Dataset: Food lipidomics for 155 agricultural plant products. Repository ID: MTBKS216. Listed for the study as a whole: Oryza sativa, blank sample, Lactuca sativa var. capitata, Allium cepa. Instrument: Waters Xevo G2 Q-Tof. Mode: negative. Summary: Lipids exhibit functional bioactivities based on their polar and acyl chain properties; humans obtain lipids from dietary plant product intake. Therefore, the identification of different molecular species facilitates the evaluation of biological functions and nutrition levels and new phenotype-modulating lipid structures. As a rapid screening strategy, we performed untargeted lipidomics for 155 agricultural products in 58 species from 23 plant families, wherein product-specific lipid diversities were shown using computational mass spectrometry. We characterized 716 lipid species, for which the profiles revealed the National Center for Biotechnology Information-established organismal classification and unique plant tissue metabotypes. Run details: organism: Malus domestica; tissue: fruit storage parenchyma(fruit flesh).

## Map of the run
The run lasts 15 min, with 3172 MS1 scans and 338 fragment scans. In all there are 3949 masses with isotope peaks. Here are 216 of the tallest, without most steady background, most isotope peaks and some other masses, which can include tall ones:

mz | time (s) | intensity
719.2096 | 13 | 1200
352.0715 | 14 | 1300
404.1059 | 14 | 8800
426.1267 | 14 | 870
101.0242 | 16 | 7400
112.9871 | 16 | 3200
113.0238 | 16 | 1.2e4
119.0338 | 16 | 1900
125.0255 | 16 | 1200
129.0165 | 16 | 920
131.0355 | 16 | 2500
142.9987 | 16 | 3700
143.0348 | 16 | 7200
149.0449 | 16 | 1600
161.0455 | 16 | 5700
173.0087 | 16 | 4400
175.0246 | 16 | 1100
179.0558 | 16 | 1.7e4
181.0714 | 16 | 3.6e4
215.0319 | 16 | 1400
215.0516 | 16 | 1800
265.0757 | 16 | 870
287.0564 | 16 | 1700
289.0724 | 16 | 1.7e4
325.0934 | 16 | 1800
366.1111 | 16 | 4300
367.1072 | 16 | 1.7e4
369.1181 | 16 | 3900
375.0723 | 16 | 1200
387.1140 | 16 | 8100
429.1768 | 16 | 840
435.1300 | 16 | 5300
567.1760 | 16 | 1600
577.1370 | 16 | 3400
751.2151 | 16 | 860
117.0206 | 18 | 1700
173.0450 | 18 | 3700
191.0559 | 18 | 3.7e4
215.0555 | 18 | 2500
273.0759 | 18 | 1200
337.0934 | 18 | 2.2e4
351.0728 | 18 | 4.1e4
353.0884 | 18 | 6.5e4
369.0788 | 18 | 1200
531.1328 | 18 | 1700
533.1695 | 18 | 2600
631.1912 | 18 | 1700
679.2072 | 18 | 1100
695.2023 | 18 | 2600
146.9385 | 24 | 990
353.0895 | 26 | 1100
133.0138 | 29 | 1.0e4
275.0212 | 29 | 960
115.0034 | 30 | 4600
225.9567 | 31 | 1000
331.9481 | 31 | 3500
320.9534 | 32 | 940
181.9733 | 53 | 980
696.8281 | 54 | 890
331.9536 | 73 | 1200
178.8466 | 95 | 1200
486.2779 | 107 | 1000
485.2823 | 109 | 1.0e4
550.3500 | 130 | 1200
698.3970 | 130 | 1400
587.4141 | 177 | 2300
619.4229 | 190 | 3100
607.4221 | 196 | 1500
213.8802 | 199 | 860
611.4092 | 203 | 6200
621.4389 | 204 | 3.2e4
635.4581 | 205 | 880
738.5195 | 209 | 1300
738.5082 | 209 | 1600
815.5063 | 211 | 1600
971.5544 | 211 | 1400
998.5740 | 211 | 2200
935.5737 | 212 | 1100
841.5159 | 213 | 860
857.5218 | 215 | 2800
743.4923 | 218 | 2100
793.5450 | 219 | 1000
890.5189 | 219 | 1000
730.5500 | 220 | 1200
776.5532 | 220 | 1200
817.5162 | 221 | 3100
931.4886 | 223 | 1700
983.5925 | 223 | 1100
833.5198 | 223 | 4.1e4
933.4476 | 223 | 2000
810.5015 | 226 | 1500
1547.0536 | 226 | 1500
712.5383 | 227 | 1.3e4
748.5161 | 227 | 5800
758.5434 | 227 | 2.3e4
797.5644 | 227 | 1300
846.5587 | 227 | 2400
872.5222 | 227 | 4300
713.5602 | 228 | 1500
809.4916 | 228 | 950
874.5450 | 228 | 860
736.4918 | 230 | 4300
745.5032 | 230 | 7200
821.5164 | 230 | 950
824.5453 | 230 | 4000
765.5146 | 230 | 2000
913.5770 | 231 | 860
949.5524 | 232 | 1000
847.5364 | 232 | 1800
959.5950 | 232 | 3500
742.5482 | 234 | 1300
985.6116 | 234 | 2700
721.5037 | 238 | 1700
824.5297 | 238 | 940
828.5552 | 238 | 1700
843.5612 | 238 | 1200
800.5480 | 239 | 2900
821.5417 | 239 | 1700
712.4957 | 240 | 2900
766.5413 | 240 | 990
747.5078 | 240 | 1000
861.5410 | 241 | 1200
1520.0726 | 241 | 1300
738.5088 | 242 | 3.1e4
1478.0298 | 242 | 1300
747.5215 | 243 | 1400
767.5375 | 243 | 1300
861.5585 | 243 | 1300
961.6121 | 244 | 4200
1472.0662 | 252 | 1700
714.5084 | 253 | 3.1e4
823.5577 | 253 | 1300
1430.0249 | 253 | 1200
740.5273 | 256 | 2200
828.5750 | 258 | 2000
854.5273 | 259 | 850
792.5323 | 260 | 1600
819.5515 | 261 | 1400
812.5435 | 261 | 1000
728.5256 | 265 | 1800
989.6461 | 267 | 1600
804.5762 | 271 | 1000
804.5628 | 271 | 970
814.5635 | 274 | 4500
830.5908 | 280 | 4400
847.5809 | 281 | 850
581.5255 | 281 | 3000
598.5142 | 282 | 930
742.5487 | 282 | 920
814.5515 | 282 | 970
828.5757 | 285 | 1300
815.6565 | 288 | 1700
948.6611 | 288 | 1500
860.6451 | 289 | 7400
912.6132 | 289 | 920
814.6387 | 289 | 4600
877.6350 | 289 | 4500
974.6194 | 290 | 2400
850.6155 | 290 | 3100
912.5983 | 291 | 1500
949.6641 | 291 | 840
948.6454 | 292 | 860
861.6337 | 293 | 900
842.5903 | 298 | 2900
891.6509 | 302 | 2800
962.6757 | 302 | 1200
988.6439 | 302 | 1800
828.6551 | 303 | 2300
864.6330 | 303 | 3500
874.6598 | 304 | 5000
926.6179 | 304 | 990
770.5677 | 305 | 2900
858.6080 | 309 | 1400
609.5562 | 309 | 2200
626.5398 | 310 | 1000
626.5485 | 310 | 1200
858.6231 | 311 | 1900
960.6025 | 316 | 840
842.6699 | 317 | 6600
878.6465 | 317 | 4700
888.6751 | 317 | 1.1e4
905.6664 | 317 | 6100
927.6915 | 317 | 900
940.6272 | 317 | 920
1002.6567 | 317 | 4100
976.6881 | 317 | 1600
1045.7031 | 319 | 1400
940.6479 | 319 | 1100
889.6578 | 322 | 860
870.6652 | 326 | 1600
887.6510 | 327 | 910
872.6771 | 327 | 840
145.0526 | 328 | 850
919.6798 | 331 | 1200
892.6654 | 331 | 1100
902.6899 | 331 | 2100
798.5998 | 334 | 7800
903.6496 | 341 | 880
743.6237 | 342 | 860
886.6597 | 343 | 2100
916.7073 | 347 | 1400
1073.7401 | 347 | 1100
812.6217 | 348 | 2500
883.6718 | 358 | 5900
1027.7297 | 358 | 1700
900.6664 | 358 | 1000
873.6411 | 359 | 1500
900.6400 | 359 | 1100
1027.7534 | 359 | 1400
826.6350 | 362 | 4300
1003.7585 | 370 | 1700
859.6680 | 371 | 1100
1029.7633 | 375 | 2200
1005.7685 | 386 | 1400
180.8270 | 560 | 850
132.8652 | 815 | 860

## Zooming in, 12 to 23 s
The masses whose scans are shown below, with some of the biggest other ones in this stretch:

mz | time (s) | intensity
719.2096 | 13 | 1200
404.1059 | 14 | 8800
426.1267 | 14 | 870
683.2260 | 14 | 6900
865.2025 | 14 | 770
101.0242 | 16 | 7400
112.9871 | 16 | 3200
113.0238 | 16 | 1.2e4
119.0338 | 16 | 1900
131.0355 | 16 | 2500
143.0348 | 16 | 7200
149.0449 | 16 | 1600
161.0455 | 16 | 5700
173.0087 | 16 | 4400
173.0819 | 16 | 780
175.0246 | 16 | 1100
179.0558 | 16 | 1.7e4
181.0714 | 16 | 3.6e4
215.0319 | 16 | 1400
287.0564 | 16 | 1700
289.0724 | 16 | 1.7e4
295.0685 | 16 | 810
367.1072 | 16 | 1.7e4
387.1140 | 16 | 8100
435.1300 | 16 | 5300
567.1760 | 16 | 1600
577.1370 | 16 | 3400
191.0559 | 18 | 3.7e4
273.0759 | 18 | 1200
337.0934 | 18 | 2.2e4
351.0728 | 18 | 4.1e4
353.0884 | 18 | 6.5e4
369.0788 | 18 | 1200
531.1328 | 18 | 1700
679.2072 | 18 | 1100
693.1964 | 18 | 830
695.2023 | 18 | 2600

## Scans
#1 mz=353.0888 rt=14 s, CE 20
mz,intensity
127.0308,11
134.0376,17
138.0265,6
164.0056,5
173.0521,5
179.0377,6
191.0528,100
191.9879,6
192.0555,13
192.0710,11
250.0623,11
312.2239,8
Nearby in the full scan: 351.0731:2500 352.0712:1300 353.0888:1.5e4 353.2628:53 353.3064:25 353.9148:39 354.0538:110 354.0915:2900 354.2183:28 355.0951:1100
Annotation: The ion is C16H17O9-. Some main peaks are unassigned, so the spectrum may be mixed.

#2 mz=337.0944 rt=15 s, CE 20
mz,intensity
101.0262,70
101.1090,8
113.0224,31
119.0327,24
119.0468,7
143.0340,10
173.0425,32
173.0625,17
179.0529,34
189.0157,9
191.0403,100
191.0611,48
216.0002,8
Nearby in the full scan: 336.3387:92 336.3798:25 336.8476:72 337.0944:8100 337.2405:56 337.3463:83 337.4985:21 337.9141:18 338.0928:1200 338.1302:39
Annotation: The ion is C16H17O8-. This scan alone may not settle the call. Some main peaks are unassigned, so the spectrum may be mixed.

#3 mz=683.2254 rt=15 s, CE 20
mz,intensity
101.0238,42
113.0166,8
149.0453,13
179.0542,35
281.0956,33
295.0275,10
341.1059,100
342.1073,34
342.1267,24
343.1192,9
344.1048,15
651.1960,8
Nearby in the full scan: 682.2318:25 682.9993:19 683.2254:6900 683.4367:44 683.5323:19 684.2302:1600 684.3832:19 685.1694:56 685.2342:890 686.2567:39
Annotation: Formula candidates: C42H35O9-, score 0.35. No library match.

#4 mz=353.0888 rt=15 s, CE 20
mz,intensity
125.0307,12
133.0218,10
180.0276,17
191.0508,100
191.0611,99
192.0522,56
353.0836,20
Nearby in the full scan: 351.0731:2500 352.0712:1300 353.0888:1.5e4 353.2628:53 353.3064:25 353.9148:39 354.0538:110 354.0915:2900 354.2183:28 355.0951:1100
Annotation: The ion is C16H17O9-. This scan alone may not settle the call. Some main peaks are unassigned, so the spectrum may be mixed.

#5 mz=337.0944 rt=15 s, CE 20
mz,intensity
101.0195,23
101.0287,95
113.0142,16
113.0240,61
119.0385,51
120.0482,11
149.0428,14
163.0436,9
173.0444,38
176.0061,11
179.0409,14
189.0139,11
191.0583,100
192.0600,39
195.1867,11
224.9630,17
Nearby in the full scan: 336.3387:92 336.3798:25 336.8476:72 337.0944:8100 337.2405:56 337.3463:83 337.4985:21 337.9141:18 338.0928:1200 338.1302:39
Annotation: The ion is C16H17O8-. This scan alone may not settle the call. Some main peaks are unassigned, so the spectrum may be mixed.

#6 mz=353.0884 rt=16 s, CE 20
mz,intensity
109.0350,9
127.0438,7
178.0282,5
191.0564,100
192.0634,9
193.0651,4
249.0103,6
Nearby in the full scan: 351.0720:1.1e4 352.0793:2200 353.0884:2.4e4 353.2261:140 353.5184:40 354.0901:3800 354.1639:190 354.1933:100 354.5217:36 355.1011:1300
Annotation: [M-H]- of C16H18O9; best candidate, uncertain: Chlorogenic Acid, O=C(C=Cc1ccc(O)c(O)c1)OC1CC(O)(C(=O)O)CC(O)C1O. This scan alone may not settle the call. (p = 0.53).
Peak assignments:
- m/z 191.0564 C7H11O6- loss of C9H6O3
Structure candidates for C16H18O9 [M-H]-, most likely first:
- Chlorogenic Acid, O=C(C=Cc1ccc(O)c(O)c1)OC1CC(O)(C(=O)O)CC(O)C1O (53%)
- Cryptochlorogenic acid, O=C(C=Cc1ccc(O)c(O)c1)OC1C(O)CC(O)(C(=O)O)CC1O (8%)
- 1-Caffeoylquinic acid, O=C(C=Cc1ccc(O)c(O)c1)OC1(C(=O)O)CC(O)C(O)C(O)C1 (6%)
- 3-O-caffeoyl-2-(2-propyl)-2-hydroxybutanedioic acid, CC(C)C(O)(C(=O)O)C(OC(=O)C=Cc1ccc(O)c(O)c1)C(=O)O (3%)
- other (30%)

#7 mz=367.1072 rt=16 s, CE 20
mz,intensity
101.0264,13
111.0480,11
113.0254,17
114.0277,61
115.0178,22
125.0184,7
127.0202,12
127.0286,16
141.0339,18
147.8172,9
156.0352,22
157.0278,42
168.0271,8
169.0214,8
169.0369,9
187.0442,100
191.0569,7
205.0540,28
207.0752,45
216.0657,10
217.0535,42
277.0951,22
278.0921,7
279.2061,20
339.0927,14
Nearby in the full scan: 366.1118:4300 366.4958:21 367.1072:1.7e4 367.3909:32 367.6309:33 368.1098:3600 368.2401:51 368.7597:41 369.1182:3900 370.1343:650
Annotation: Neutral losses: C6H10O5 to 205.0540, C6H12O6 to 187.0442. Low-mass fragments fit 113.0254 C5H5O3-. Often a marker: 113.0254 (hexuronic acid or hexose fragment); isomers are possible. Formula: undetermined. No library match.

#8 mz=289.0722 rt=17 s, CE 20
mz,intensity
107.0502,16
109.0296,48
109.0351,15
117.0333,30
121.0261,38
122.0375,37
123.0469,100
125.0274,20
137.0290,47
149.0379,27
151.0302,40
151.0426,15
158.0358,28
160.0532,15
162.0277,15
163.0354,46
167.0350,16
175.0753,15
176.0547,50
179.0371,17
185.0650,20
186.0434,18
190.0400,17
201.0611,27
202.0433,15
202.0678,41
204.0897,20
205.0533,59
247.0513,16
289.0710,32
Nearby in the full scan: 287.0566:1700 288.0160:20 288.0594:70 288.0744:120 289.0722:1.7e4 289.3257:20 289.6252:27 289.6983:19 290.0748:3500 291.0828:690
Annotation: Ion C15H13O6-, likely [M-H]- of C15H14O6; structure open. Some main peaks are unassigned, so the spectrum may be mixed.

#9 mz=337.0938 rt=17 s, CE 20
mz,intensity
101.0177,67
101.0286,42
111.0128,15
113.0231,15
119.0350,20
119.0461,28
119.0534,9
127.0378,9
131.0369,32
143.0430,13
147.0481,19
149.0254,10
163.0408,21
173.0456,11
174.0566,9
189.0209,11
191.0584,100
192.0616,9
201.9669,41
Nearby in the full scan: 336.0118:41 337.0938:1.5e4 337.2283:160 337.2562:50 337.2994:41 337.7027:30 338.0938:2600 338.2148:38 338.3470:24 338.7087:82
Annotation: The ion is C16H17O8-. This scan alone may not settle the call. Some main peaks are unassigned, so the spectrum may be mixed.

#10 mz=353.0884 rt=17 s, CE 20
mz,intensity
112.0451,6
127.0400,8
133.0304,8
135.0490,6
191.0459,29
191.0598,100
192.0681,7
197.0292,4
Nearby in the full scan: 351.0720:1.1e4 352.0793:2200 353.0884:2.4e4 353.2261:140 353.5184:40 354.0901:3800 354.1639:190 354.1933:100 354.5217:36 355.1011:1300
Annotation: The ion is C16H17O9-. This scan alone may not settle the call. Some main peaks are unassigned, so the spectrum may be mixed.

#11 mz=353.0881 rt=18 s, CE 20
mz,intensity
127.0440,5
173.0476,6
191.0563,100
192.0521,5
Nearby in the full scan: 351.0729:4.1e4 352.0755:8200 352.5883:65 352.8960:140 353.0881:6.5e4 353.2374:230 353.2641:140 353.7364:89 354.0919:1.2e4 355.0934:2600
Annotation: Neutral formula C16H18O9 ([M-H]-); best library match Chlorogenic Acid, SMILES OC1(C(=O)O)CC(O)C(O)C(OC(=O)C=Cc2ccc(O)c(O)c2)C1.
Peak assignments:
- m/z 191.0563 C7H11O6- quinate

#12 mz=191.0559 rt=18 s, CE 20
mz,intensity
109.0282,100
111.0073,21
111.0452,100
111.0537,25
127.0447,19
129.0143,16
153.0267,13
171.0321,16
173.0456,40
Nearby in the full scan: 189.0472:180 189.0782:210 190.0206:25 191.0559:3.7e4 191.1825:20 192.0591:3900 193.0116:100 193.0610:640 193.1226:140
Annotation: Appears at about the same time as scan 11, which has this ion among its fragments, so it may be a piece broken off in the ion source. Without that clue: The ion is C7H11O6-. May be an in-source fragment. (p = 1.00).
Peak assignments:
- m/z 173.0456 C7H9O5- loss of H2O
- m/z 111.0452 C6H7O2- loss of CH4O4
- m/z 111.0073 C5H3O3-
- m/z 109.0282 C6H5O2-

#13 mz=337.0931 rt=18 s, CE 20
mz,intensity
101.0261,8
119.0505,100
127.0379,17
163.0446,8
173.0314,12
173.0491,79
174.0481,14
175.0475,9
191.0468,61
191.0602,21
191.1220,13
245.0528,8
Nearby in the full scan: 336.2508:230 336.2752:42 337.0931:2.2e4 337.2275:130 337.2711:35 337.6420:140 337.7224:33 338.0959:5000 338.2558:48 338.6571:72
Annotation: Ion C16H17O8-, likely [M-H]- of C16H18O8; structure open. Some main peaks are unassigned, so the spectrum may be mixed.

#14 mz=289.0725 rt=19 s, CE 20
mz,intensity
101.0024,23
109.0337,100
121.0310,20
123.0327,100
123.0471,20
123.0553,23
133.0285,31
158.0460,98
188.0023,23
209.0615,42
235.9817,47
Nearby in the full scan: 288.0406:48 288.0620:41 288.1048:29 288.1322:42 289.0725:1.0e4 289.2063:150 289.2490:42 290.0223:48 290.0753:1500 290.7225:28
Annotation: The ion is C15H13O6-. This scan alone may not settle the call. Some main peaks are unassigned, so the spectrum may be mixed.

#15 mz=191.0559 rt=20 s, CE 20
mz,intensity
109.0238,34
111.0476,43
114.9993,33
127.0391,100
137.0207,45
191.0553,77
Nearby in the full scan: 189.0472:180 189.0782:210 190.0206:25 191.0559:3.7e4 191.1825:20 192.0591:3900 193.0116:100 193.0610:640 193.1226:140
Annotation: Appears at about the same time as scan 11, which has this ion among its fragments, so it may be a piece formed before the scan. Without that clue: The ion is C7H11O6-. May be an in-source fragment.

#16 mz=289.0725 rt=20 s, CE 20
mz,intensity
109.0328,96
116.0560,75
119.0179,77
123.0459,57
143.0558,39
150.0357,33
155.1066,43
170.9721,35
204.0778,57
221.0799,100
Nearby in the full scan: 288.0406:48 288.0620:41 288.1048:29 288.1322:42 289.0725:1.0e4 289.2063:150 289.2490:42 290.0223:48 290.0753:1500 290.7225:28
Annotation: The ion is C15H13O6-. This scan alone may not settle the call. Some main peaks are unassigned, so the spectrum may be mixed.

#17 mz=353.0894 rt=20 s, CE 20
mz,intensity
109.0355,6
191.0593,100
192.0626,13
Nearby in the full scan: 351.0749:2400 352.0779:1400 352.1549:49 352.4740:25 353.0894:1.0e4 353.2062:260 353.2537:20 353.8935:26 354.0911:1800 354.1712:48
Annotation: The ion is C16H17O9-. This scan alone may not settle the call. Some main peaks are unassigned, so the spectrum may be mixed.

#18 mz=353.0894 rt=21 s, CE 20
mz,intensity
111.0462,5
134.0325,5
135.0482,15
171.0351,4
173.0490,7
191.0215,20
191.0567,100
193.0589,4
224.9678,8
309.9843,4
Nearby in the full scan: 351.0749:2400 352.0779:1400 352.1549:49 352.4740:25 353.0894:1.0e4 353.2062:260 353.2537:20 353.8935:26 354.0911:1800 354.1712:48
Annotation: Tentatively Chlorogenic Acid, O=C(C=Cc1ccc(O)c(O)c1)OC1CC(O)(C(=O)O)CC(O)C1O or a related isomer (C16H18O9, [M-H]-). (p = 0.58).
Peak assignments:
- m/z 191.0567 C7H11O6- loss of C9H6O3
- m/z 191.0215 C6H7O7- loss of C10H10O2
- m/z 111.0462 C6H7O2-
Structure candidates for C16H18O9 [M-H]-, most likely first:
- Chlorogenic Acid, O=C(C=Cc1ccc(O)c(O)c1)OC1CC(O)(C(=O)O)CC(O)C1O (34%)
- O=C(C=Cc1ccc(O)c(O)c1)OC1CC(O)CC(O)(C(=O)O)C1O (4%)
- Cryptochlorogenic acid, O=C(C=Cc1ccc(O)c(O)c1)OC1C(O)CC(O)(C(=O)O)CC1O (3%)
- other (59%)

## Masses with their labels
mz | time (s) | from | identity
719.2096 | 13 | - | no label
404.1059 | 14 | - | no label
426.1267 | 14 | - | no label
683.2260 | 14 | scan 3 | no label
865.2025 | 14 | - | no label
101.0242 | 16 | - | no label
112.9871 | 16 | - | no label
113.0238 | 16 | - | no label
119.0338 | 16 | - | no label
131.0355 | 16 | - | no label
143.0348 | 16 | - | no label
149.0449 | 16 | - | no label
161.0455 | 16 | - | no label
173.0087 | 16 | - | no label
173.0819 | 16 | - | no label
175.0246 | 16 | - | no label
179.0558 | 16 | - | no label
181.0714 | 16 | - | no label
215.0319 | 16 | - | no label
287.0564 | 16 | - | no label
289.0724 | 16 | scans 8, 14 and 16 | probably C15H14O6 [M-H]- (the spectrum may be mixed)
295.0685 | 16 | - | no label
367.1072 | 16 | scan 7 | no label
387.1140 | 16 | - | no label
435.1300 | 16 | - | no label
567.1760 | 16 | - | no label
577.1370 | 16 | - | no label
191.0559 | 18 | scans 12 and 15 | C7H11O6-
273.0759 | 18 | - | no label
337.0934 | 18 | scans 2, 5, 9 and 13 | probably C16H18O8 [M-H]- (the spectrum may be mixed)
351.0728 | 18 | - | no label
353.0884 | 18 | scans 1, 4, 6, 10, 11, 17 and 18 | putatively Chlorogenic Acid, C16H18O9 [M-H]-
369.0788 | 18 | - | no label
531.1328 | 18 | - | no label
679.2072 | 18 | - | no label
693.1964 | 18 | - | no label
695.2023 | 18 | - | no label